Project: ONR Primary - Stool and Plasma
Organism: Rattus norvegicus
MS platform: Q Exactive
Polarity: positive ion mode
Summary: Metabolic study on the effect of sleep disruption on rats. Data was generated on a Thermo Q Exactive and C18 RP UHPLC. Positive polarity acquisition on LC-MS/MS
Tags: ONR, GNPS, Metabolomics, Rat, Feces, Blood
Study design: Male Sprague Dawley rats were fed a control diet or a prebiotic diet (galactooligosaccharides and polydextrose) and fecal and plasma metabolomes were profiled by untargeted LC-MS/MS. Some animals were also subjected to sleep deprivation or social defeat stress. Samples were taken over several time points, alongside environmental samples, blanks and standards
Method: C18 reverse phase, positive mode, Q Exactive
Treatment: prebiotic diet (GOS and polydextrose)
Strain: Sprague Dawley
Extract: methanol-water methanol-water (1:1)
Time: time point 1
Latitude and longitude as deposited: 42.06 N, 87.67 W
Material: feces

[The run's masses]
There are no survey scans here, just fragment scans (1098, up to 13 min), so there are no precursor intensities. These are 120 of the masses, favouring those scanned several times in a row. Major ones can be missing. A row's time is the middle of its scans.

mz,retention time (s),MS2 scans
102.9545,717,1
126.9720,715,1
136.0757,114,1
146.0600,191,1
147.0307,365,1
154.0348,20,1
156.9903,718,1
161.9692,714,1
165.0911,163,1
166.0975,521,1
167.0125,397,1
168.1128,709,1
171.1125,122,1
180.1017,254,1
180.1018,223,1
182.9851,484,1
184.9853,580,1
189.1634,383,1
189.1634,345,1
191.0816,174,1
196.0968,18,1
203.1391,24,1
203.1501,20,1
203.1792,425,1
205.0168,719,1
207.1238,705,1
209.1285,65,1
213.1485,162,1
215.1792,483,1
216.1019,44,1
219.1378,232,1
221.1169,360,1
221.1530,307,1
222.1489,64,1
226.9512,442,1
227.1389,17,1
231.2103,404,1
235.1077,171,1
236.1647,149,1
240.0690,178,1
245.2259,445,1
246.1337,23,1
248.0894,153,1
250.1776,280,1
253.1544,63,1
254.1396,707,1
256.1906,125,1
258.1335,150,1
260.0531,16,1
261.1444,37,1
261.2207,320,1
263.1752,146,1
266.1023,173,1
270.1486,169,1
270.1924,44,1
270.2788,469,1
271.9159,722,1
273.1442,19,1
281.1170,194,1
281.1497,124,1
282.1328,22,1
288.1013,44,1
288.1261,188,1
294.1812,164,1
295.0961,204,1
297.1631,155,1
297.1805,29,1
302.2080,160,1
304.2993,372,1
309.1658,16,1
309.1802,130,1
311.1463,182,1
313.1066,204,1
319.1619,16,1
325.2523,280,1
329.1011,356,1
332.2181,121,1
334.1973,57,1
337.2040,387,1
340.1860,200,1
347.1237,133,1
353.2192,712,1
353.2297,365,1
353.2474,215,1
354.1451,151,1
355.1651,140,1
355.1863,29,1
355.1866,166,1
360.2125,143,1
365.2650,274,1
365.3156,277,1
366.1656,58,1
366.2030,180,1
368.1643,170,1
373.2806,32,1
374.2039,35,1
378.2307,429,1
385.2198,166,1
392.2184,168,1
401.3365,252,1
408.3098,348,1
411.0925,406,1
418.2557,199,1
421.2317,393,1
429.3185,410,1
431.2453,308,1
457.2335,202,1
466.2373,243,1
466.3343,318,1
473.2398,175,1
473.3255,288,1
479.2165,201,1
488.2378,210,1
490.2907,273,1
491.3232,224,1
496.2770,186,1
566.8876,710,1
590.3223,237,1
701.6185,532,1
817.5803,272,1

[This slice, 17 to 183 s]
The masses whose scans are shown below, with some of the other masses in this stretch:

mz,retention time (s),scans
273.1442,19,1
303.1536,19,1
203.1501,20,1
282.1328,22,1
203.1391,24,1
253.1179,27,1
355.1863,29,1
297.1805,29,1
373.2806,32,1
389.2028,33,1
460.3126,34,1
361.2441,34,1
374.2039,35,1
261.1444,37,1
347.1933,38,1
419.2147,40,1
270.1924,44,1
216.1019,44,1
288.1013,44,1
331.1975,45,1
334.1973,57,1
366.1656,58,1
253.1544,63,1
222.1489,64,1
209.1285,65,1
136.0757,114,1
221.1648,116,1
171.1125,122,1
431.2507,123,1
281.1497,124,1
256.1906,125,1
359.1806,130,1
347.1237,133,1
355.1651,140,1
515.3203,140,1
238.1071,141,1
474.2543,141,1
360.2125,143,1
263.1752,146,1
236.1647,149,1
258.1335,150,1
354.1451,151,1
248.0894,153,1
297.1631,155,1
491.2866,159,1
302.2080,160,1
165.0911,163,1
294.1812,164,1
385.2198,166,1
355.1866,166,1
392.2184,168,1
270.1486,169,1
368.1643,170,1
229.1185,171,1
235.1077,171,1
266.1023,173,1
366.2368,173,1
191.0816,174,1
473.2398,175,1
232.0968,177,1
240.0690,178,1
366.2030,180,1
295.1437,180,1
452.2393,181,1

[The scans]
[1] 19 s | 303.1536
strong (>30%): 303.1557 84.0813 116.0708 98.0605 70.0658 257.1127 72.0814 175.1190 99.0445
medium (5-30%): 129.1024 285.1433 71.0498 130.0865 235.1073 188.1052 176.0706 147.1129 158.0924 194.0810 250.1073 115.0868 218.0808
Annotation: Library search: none. Ranked ion formulas (unconfirmed): C13H23N2O6+, score 0.57. If right, neutral C13H22N2O6, [M+H]+. If C13H23N2O6+: assigned ions: 257.1127 C11H17N2O5+, 250.1073 C13H16NO4+, 235.1073 C12H15N2O3+, 218.0808 C12H12NO3+, 194.0810 C10H12NO3+, 176.0706 C10H10NO2+, 147.1129 C6H15N2O2+, 130.0865 C6H12NO2+, 129.1024 C6H13N2O+, 116.0708 C5H10NO2+, 115.0868 C5H11N2O+, 99.0445 C5H7O2+, 98.0605 C5H8NO+, 84.0813 C5H10N+, 72.0814 C4H10N+, 71.0498 C4H7O+, 70.0658 C4H8N+. Precursor loses H2O to 285.1433, C2H6O to 257.1127.

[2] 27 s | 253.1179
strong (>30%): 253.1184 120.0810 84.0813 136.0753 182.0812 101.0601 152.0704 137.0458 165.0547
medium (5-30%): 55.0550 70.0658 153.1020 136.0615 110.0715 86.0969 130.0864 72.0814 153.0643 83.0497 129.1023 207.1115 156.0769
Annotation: Ion C12H17N2O4+, likely [M+H]+ of C12H16N2O4; structure open. Confidence 0.87.
Peak assignments:
- m/z 253.1184 C12H17N2O4+ (precursor)
- m/z 182.0812 C9H12NO3+
- m/z 165.0547 C9H9O3+
- m/z 153.1020 C8H13N2O+
- m/z 152.0704 C8H10NO2+
- m/z 136.0753 C8H10NO+
- m/z 136.0615 C4H10NO4+
- m/z 130.0864 C6H12NO2+
- m/z 129.1023 C6H13N2O+
- m/z 120.0810 C8H10N+
- m/z 101.0601 C5H9O2+
- m/z 86.0969 C5H12N+
- m/z 84.0813 C5H10N+
- m/z 83.0497 C5H7O+
- m/z 72.0814 C4H10N+
- m/z 70.0658 C4H8N+
- m/z 55.0550 C4H7+

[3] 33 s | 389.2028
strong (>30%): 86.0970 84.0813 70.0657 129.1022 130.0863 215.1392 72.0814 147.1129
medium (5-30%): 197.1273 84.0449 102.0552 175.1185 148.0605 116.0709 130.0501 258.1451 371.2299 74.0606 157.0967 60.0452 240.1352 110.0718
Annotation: Ion C16H29N4O7+, likely [M+H]+ of C16H28N4O7; structure open. Confidence 0.95.
Peak assignments:
- m/z 258.1451 C11H20N3O4+
- m/z 240.1352 C11H18N3O3+
- m/z 215.1392 C10H19N2O3+
- m/z 175.1185 C6H15N4O2+
- m/z 157.0967 C7H13N2O2+
- m/z 148.0605 C5H10NO4+
- m/z 147.1129 C6H15N2O2+
- m/z 130.0863 C6H12NO2+
- m/z 130.0501 C5H8NO3+
- m/z 129.1022 C6H13N2O+
- m/z 116.0709 C5H10NO2+
- m/z 110.0718 C5H8N3+
- m/z 102.0552 C4H8NO2+
- m/z 86.0970 C5H12N+
- m/z 84.0813 C5H10N+
- m/z 84.0449 C4H6NO+
- m/z 74.0606 C3H8NO+
- m/z 72.0814 C4H10N+
- m/z 70.0657 C4H8N+
- m/z 60.0452 C2H6NO+

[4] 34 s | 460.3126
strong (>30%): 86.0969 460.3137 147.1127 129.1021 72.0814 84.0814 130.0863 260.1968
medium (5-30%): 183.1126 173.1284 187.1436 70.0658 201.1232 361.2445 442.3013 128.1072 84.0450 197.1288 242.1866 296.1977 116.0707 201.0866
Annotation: Ion C21H42N5O6+, likely [M+H]+ of C21H41N5O6; structure open. Confidence 0.99. Likely class: Polypeptides.
Peak assignments:
- m/z 460.3137 C21H42N5O6+ (precursor)
- m/z 442.3013 C21H40N5O5+
- m/z 361.2445 C16H33N4O5+
- m/z 296.1977 C15H26N3O3+
- m/z 260.1968 C12H26N3O3+
- m/z 242.1866 C12H24N3O2+
- m/z 201.1232 C9H17N2O3+
- m/z 201.0866 C8H13N2O4+
- m/z 197.1288 C10H17N2O2+
- m/z 187.1436 C9H19N2O2+
- m/z 183.1126 C9H15N2O2+
- m/z 173.1284 C8H17N2O2+
- m/z 147.1127 C6H15N2O2+
- m/z 130.0863 C6H12NO2+
- m/z 129.1021 C6H13N2O+
- m/z 128.1072 C7H14NO+
- m/z 116.0707 C5H10NO2+
- m/z 86.0969 C5H12N+
- m/z 84.0814 C5H10N+
- m/z 84.0450 C4H6NO+
- m/z 72.0814 C4H10N+
- m/z 70.0658 C4H8N+

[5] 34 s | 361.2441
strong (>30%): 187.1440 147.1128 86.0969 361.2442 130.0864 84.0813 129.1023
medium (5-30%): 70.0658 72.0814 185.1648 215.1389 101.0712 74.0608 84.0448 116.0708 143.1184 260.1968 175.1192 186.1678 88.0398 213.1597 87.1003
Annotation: Composition C16H33N4O5+; not identified further. Confidence 1.00. Likely class: Polypeptides.
Peak assignments:
- m/z 361.2442 C16H33N4O5+ (precursor)
- m/z 260.1968 C12H26N3O3+
- m/z 215.1389 C10H19N2O3+
- m/z 213.1597 C11H21N2O2+
- m/z 187.1440 C9H19N2O2+
- m/z 185.1648 C10H21N2O+
- m/z 175.1192 C6H15N4O2+
- m/z 147.1128 C6H15N2O2+
- m/z 143.1184 C7H15N2O+
- m/z 130.0864 C6H12NO2+
- m/z 129.1023 C6H13N2O+
- m/z 116.0708 C5H10NO2+
- m/z 101.0712 C4H9N2O+
- m/z 88.0398 C3H6NO2+
- m/z 86.0969 C5H12N+
- m/z 84.0813 C5H10N+
- m/z 84.0448 C4H6NO+
- m/z 74.0608 C3H8NO+
- m/z 72.0814 C4H10N+
- m/z 70.0658 C4H8N+

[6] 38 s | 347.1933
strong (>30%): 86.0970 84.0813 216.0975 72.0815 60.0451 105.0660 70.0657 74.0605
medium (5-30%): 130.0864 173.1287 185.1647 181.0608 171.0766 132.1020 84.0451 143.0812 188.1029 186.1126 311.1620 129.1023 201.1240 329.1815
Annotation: Ion C14H27N4O6+, likely [M+H]+ of C14H26N4O6; structure open. Confidence 0.95.
Peak assignments:
- m/z 329.1815 C14H25N4O5+
- m/z 216.0975 C8H14N3O4+
- m/z 201.1240 C9H17N2O3+
- m/z 188.1029 C7H14N3O3+
- m/z 186.1126 C9H16NO3+
- m/z 185.1647 C10H21N2O+
- m/z 181.0608 C8H9N2O3+
- m/z 173.1287 C8H17N2O2+
- m/z 171.0766 C7H11N2O3+
- m/z 143.0812 C6H11N2O2+
- m/z 132.1020 C6H14NO2+
- m/z 130.0864 C6H12NO2+
- m/z 129.1023 C6H13N2O+
- m/z 105.0660 C3H9N2O2+
- m/z 86.0970 C5H12N+
- m/z 84.0813 C5H10N+
- m/z 84.0451 C4H6NO+
- m/z 74.0605 C3H8NO+
- m/z 72.0815 C4H10N+
- m/z 70.0657 C4H8N+
- m/z 60.0451 C2H6NO+
Structure candidates for C14H26N4O6 [M+H]+, most likely first:
- Asn-Thr-Leu, CC(C)CC(NC(=O)C(NC(=O)C(N)CC(N)=O)C(C)O)C(=O)O: 0.12
- Asn-Thr-Ile, CCC(C)C(NC(=O)C(NC(=O)C(N)CC(N)=O)C(C)O)C(=O)O: 0.06
- something else: 0.82

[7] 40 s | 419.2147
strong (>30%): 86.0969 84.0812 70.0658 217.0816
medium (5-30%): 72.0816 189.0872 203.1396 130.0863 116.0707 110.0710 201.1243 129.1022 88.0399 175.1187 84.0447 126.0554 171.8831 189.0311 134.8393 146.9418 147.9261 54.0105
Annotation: Ion C17H31N4O8+, likely [M+H]+ of C17H30N4O8; structure open. Confidence 0.93.
Peak assignments:
- m/z 217.0816 C8H13N2O5+
- m/z 203.1396 C9H19N2O3+
- m/z 201.1243 C9H17N2O3+
- m/z 189.0872 C7H13N2O4+
- m/z 175.1187 C6H15N4O2+
- m/z 130.0863 C6H12NO2+
- m/z 129.1022 C6H13N2O+
- m/z 126.0554 C6H8NO2+
- m/z 116.0707 C5H10NO2+
- m/z 110.0710 C5H8N3+
- m/z 88.0399 C3H6NO2+
- m/z 86.0969 C5H12N+
- m/z 84.0812 C5H10N+
- m/z 84.0447 C4H6NO+
- m/z 72.0816 C4H10N+
- m/z 70.0658 C4H8N+

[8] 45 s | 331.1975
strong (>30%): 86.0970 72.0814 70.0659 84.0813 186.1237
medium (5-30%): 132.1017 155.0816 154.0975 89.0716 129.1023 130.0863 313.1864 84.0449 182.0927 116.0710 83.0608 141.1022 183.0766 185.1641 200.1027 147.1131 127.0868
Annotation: Ion C14H27N4O5+, likely [M+H]+ of C14H26N4O5; structure open. Confidence 0.97.
Peak assignments:
- m/z 313.1864 C14H25N4O4+
- m/z 200.1027 C8H14N3O3+
- m/z 186.1237 C8H16N3O2+
- m/z 185.1641 C10H21N2O+
- m/z 183.0766 C8H11N2O3+
- m/z 182.0927 C8H12N3O2+
- m/z 155.0816 C7H11N2O2+
- m/z 154.0975 C7H12N3O+
- m/z 147.1131 C6H15N2O2+
- m/z 141.1022 C7H13N2O+
- m/z 132.1017 C6H14NO2+
- m/z 130.0863 C6H12NO2+
- m/z 129.1023 C6H13N2O+
- m/z 127.0868 C6H11N2O+
- m/z 116.0710 C5H10NO2+
- m/z 89.0716 C3H9N2O+
- m/z 86.0970 C5H12N+
- m/z 84.0813 C5H10N+
- m/z 84.0449 C4H6NO+
- m/z 83.0608 C4H7N2+
- m/z 72.0814 C4H10N+
- m/z 70.0659 C4H8N+

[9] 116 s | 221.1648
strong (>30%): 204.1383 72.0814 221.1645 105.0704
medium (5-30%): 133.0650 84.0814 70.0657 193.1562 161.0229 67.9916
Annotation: Ion C13H21N2O+, likely [M+H]+ of C13H20N2O; structure open. Confidence 0.99.
Peak assignments:
- m/z 221.1645 C13H21N2O+ (precursor)
- m/z 204.1383 C13H18NO+
- m/z 133.0650 C9H9O+
- m/z 105.0704 C8H9+
- m/z 84.0814 C5H10N+
- m/z 72.0814 C4H10N+
- m/z 70.0657 C4H8N+

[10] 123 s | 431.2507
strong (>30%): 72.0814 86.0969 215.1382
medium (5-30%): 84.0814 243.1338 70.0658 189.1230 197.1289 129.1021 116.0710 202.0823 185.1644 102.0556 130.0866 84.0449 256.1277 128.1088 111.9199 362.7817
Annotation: [M+H]+ of C19H34N4O7; a weak lead is CCC(C)C(N)C(=O)NC(C)C(=O)NC(C(=O)NC(CCC(=O)O)C(=O)O)C(C)C or something close to it. Confidence 0.51.
Peak assignments:
- m/z 243.1338 C11H19N2O4+
- m/z 202.0823 C7H12N3O4+
- m/z 197.1289 C10H17N2O2+
- m/z 189.1230 C8H17N2O3+
- m/z 185.1644 C10H21N2O+
- m/z 130.0866 C6H12NO2+
- m/z 129.1021 C6H13N2O+
- m/z 116.0710 C5H10NO2+
- m/z 102.0556 C4H8NO2+
- m/z 86.0969 C5H12N+
- m/z 84.0814 C5H10N+
- m/z 84.0449 C4H6NO+
- m/z 72.0814 C4H10N+
- m/z 70.0658 C4H8N+

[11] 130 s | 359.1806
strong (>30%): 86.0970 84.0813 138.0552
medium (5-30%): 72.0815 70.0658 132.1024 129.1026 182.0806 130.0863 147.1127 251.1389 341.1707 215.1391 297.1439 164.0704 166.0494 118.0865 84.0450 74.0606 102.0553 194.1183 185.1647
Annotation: Tentative composition C16H27N2O7+. This ion alone may not settle the call. Confidence 0.69.
Peak assignments:
- m/z 341.1707 C16H25N2O6+
- m/z 297.1439 C14H21N2O5+
- m/z 251.1389 C13H19N2O3+
- m/z 215.1391 C10H19N2O3+
- m/z 194.1183 C11H16NO2+
- m/z 185.1647 C10H21N2O+
- m/z 182.0806 C9H12NO3+
- m/z 166.0494 C8H8NO3+
- m/z 164.0704 C9H10NO2+
- m/z 147.1127 C6H15N2O2+
- m/z 138.0552 C7H8NO2+
- m/z 132.1024 C6H14NO2+
- m/z 130.0863 C6H12NO2+
- m/z 129.1026 C6H13N2O+
- m/z 118.0865 C5H12NO2+
- m/z 102.0553 C4H8NO2+
- m/z 86.0970 C5H12N+
- m/z 84.0813 C5H10N+
- m/z 84.0450 C4H6NO+
- m/z 74.0606 C3H8NO+
- m/z 72.0815 C4H10N+
- m/z 70.0658 C4H8N+

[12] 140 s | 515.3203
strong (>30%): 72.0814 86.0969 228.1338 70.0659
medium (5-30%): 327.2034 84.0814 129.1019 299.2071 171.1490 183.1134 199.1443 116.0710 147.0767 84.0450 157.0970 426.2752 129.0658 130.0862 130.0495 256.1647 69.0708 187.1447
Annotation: Ion C23H43N6O7+, likely [M+H]+ of C23H42N6O7; structure open. Confidence 0.79. Likely class: Carboxylic acids and derivatives.
Peak assignments:
- m/z 327.2034 C15H27N4O4+
- m/z 299.2071 C14H27N4O3+
- m/z 228.1338 C10H18N3O3+
- m/z 199.1443 C10H19N2O2+
- m/z 187.1447 C9H19N2O2+
- m/z 183.1134 C9H15N2O2+
- m/z 171.1490 C9H19N2O+
- m/z 157.0970 C7H13N2O2+
- m/z 147.0767 C5H11N2O3+
- m/z 130.0862 C6H12NO2+
- m/z 130.0495 C5H8NO3+
- m/z 129.1019 C6H13N2O+
- m/z 129.0658 C5H9N2O2+
- m/z 116.0710 C5H10NO2+
- m/z 86.0969 C5H12N+
- m/z 84.0814 C5H10N+
- m/z 84.0450 C4H6NO+
- m/z 72.0814 C4H10N+
- m/z 70.0659 C4H8N+
- m/z 69.0708 C5H9+
Structure candidates for C23H42N6O7 [M+H]+, most likely first:
- CC(NC(=O)C(NC(=O)C(C)NC(=O)CNC(=O)C(NC(=O)C(N)C(C)C)C(C)C)C(C)C)C(=O)O (in silico): 0.13
- something else: 0.87

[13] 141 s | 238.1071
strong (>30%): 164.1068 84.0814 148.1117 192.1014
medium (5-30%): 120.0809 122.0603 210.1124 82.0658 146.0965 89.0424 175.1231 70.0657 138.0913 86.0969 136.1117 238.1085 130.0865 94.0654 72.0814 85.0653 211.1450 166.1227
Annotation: Ion C12H16NO4+, likely [M+H]+ of C12H15NO4; structure open. Confidence 0.73.
Peak assignments:
- m/z 238.1085 C12H16NO4+ (precursor)
- m/z 210.1124 C11H16NO3+
- m/z 192.1014 C11H14NO2+
- m/z 166.1227 C10H16NO+
- m/z 164.1068 C10H14NO+
- m/z 148.1117 C10H14N+
- m/z 146.0965 C10H12N+
- m/z 138.0913 C8H12NO+
- m/z 136.1117 C9H14N+
- m/z 130.0865 C6H12NO2+
- m/z 122.0603 C7H8NO+
- m/z 120.0809 C8H10N+
- m/z 94.0654 C6H8N+
- m/z 86.0969 C5H12N+
- m/z 85.0653 C5H9O+
- m/z 84.0814 C5H10N+
- m/z 82.0658 C5H8N+
- m/z 72.0814 C4H10N+
- m/z 70.0657 C4H8N+

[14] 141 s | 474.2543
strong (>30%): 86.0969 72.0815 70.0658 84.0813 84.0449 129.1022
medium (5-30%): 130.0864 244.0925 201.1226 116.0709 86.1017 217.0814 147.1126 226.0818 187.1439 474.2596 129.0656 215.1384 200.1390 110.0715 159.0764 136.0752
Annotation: Tentative composition C20H36N5O8+. A better scan would help confirm this. Confidence 0.56.
Peak assignments:
- m/z 474.2596 C20H36N5O8+ (precursor)
- m/z 244.0925 C9H14N3O5+
- m/z 226.0818 C9H12N3O4+
- m/z 217.0814 C8H13N2O5+
- m/z 215.1384 C10H19N2O3+
- m/z 200.1390 C9H18N3O2+
- m/z 187.1439 C9H19N2O2+
- m/z 159.0764 C6H11N2O3+
- m/z 147.1126 C6H15N2O2+
- m/z 136.0752 C8H10NO+
- m/z 130.0864 C6H12NO2+
- m/z 129.1022 C6H13N2O+
- m/z 129.0656 C5H9N2O2+
- m/z 116.0709 C5H10NO2+
- m/z 110.0715 C5H8N3+
- m/z 86.0969 C5H12N+
- m/z 84.0813 C5H10N+
- m/z 84.0449 C4H6NO+
- m/z 72.0815 C4H10N+
- m/z 70.0658 C4H8N+

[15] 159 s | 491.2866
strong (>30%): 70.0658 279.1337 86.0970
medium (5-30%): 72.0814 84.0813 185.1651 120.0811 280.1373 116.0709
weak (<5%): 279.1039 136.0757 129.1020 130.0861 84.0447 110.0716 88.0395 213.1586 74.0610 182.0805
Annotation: Ion C25H39N4O6+, likely [M+H]+ of C25H38N4O6; structure open. Confidence 0.98.
Peak assignments:
- m/z 279.1337 C14H19N2O4+
- m/z 185.1651 C10H21N2O+
- m/z 136.0757 C8H10NO+
- m/z 120.0811 C8H10N+
- m/z 116.0709 C5H10NO2+
- m/z 86.0970 C5H12N+
- m/z 84.0813 C5H10N+
- m/z 72.0814 C4H10N+
- m/z 70.0658 C4H8N+
Structure candidates for C25H38N4O6 [M+H]+, most likely first:
- CCC(C)C(N)C(=O)NC(C(=O)N1CCCC1C(=O)NC(Cc1ccc(O)cc1)C(=O)O)C(C)C (in silico): 0.08
- CCC(C)C(NC(=O)C(N)C(C)C)C(=O)N1CCCC1C(=O)NC(Cc1ccc(O)cc1)C(=O)O (in silico): 0.03
- something else: 0.89

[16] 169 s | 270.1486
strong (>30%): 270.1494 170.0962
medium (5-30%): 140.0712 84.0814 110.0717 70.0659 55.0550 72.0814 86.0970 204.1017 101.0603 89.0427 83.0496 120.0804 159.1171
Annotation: Tentative composition C17H20NO2+. This ion alone may not settle the call. Confidence 0.61.
Peak assignments:
- m/z 270.1494 C17H20NO2+ (precursor)
- m/z 204.1017 C12H14NO2+
- m/z 170.0962 C12H12N+
- m/z 159.1171 C12H15+
- m/z 140.0712 C7H10NO2+
- m/z 120.0804 C8H10N+
- m/z 101.0603 C5H9O2+
- m/z 86.0970 C5H12N+
- m/z 84.0814 C5H10N+
- m/z 83.0496 C5H7O+
- m/z 72.0814 C4H10N+
- m/z 70.0659 C4H8N+
- m/z 55.0550 C4H7+

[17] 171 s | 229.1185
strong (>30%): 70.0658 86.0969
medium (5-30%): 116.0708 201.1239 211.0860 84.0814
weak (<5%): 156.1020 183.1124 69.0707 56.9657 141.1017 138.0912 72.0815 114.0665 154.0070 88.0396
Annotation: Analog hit: H-Pro-Val-OH | CC(C)C(NC(=O)C1CCCN1)C(=O)O | [M+H]+ | delta +13.9793 | +O -H2. That gives C10H16N2O4 ([M+H]+). The scaffold is a hypothesis.
Peak assignments:
- m/z 201.1239 C9H17N2O3+
- m/z 183.1124 C9H15N2O2+
- m/z 116.0708 C5H10NO2+
- m/z 88.0396 C3H6NO2+
- m/z 86.0969 C5H12N+
- m/z 84.0814 C5H10N+
- m/z 72.0815 C4H10N+
- m/z 70.0658 C4H8N+
- m/z 69.0707 C5H9+

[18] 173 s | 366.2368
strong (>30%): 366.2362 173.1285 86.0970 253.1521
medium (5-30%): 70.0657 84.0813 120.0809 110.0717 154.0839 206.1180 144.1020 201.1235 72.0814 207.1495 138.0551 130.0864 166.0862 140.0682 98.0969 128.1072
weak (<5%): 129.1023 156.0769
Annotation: Ion C17H33N3NaO4+, likely [M+Na]+ of C17H33N3O4; structure open. Confidence 0.94.
Peak assignments:
- m/z 366.2362 C17H33N3NaO4+ (precursor)
- m/z 253.1521 C11H22N2NaO3+
- m/z 207.1495 C12H19N2O+
- m/z 201.1235 C9H17N2O3+
- m/z 173.1285 C8H17N2O2+
- m/z 166.0862 C9H12NO2+
- m/z 156.0769 C6H10N3O2+
- m/z 154.0839 C6H13NNaO2+
- m/z 144.1020 C7H14NO2+
- m/z 140.0682 C5H11NNaO2+
- m/z 138.0551 C7H8NO2+
- m/z 130.0864 C6H12NO2+
- m/z 129.1023 C6H13N2O+
- m/z 128.1072 C7H14NO+
- m/z 120.0809 C8H10N+
- m/z 110.0717 C5H8N3+
- m/z 98.0969 C6H12N+
- m/z 86.0970 C5H12N+
- m/z 84.0813 C5H10N+
- m/z 72.0814 C4H10N+
- m/z 70.0657 C4H8N+

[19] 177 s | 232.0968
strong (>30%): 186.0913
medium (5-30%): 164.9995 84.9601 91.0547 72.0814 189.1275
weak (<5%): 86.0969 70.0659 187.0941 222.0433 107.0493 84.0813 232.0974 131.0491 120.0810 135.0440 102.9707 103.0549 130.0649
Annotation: Composition C13H14NO3+; not identified further. Confidence 0.98.
Peak assignments:
- m/z 232.0974 C13H14NO3+ (precursor)
- m/z 186.0913 C12H12NO+
- m/z 91.0547 C7H7+
- m/z 70.0659 C4H8N+
Structure candidates for C13H13NO3 [M+H]+, most likely first:
- O=C(O)C(Cc1ccccc1)N1CC=CC1=O (in silico): 0.14
- 2-(furan-2-ylamino)-3-phenylpropanoic acid, O=C(O)C(Cc1ccccc1)Nc1ccco1: 0.10
- something else: 0.76

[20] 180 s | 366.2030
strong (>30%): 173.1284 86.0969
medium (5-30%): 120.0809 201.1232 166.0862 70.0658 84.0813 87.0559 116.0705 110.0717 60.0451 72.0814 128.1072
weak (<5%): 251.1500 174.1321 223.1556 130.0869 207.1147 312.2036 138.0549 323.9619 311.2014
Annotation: [M+H]+ of C18H27N3O5; a weak lead is Ser-Leu-Phe, CC(C)CC(NC(=O)C(N)CO)C(=O)NC(Cc1ccccc1)C(=O)O or something close to it. Confidence 0.53. Likely class: Polypeptides.
Peak assignments:
- m/z 201.1232 C9H17N2O3+
- m/z 173.1284 C8H17N2O2+
- m/z 166.0862 C9H12NO2+
- m/z 128.1072 C7H14NO+
- m/z 120.0809 C8H10N+
- m/z 116.0705 C5H10NO2+
- m/z 110.0717 C5H8N3+
- m/z 87.0559 C3H7N2O+
- m/z 86.0969 C5H12N+
- m/z 84.0813 C5H10N+
- m/z 72.0814 C4H10N+
- m/z 70.0658 C4H8N+
- m/z 60.0451 C2H6NO+
Structure candidates for C18H27N3O5 [M+H]+, most likely first:
- Ser-Leu-Phe, CC(C)CC(NC(=O)C(N)CO)C(=O)NC(Cc1ccccc1)C(=O)O: 0.26
- Ser-Ile-Phe, CCC(C)C(NC(=O)C(N)CO)C(=O)NC(Cc1ccccc1)C(=O)O: 0.07
- something else: 0.67

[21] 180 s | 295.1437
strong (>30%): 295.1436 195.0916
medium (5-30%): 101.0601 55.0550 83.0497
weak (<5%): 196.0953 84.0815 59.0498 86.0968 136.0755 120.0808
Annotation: Tentatively 5-(2-phenylbenzimidazol-1-yl)pentanoic acid, O=C(O)CCCCn1c(-c2ccccc2)nc2ccccc21 (C18H18N2O2, [M+H]+). Confidence 0.62.
Peak assignments:
- m/z 295.1436 C18H19N2O2+ (precursor)
- m/z 195.0916 C13H11N2+
- m/z 101.0601 C5H9O2+
- m/z 84.0815 C5H10N+
- m/z 83.0497 C5H7O+
- m/z 55.0550 C4H7+
Structure candidates for C18H18N2O2 [M+H]+, most likely first:
- 5-(2-phenylbenzimidazol-1-yl)pentanoic acid, O=C(O)CCCCn1c(-c2ccccc2)nc2ccccc21: 0.62
- 5-(acridin-9-ylamino)pentanoic acid, O=C(O)CCCCNc1c2ccccc2nc2ccccc12: 0.03
- something else: 0.35

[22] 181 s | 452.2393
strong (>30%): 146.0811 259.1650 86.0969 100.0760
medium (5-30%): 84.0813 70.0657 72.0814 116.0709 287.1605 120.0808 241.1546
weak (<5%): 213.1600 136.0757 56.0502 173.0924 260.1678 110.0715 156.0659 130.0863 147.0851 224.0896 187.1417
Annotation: Ion C22H34N3O7+, likely [M+H]+ of C22H33N3O7; structure open. Confidence 0.89. Likely class: Carboxylic acids and derivatives.
Peak assignments:
- m/z 287.1605 C13H23N2O5+
- m/z 259.1650 C12H23N2O4+
- m/z 241.1546 C12H21N2O3+
- m/z 213.1600 C11H21N2O2+
- m/z 146.0811 C6H12NO3+
- m/z 136.0757 C8H10NO+
- m/z 120.0808 C8H10N+
- m/z 116.0709 C5H10NO2+
- m/z 100.0760 C5H10NO+
- m/z 86.0969 C5H12N+
- m/z 84.0813 C5H10N+
- m/z 72.0814 C4H10N+
- m/z 70.0657 C4H8N+

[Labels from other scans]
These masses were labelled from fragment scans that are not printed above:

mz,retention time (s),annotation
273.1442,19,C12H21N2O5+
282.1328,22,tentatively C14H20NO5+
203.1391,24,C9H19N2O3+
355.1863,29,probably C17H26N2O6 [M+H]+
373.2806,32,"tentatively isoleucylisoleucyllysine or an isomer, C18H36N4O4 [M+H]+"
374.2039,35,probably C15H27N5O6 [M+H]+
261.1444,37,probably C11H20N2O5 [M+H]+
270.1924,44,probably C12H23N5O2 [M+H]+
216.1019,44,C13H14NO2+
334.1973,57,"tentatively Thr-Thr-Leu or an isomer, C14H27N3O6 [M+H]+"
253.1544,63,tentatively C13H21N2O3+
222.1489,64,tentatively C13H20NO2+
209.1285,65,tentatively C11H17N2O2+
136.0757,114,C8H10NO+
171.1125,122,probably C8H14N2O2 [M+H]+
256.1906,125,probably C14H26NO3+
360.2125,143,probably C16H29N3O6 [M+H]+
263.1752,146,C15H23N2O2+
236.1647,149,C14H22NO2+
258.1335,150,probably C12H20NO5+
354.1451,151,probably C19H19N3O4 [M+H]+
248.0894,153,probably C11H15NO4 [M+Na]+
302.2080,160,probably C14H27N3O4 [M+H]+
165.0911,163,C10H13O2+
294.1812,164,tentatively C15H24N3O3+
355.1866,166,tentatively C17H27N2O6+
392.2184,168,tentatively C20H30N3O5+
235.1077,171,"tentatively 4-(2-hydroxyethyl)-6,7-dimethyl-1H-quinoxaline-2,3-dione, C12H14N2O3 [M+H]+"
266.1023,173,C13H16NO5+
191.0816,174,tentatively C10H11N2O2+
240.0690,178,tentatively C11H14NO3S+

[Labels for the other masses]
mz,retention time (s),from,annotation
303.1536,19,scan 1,unassigned
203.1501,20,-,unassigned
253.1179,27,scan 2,probably C12H16N2O4 [M+H]+
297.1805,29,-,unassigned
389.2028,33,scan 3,probably C16H28N4O7 [M+H]+
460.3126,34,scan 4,probably C21H41N5O6 [M+H]+
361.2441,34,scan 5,C16H33N4O5+
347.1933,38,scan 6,probably C14H26N4O6 [M+H]+
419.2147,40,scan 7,probably C17H30N4O8 [M+H]+
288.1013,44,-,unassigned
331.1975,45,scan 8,probably C14H26N4O5 [M+H]+
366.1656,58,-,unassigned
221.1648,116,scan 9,probably C13H20N2O [M+H]+
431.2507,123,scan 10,"tentatively CCC(C)C(N)C(=O)NC(C)C(=O)NC(C(=O)NC(CCC(=O)O)C(=O)O)C(C)C or an isomer, C19H34N4O7 [M+H]+"
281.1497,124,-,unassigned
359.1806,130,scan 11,tentatively C16H27N2O7+
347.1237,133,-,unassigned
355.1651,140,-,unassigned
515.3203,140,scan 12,probably C23H42N6O7 [M+H]+
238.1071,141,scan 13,probably C12H15NO4 [M+H]+
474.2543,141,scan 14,tentatively C20H36N5O8+
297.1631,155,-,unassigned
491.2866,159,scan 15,probably C25H38N4O6 [M+H]+
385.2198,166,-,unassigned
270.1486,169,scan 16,tentatively C17H20NO2+
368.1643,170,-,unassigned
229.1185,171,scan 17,probably C10H16N2O4 [M+H]+
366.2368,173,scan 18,probably C17H33N3O4 [M+Na]+
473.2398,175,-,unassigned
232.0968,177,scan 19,C13H14NO3+
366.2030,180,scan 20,"tentatively Ser-Leu-Phe or an isomer, C18H27N3O5 [M+H]+"
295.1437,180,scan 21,"tentatively 5-(2-phenylbenzimidazol-1-yl)pentanoic acid, C18H18N2O2 [M+H]+"
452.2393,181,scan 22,probably C22H33N3O7 [M+H]+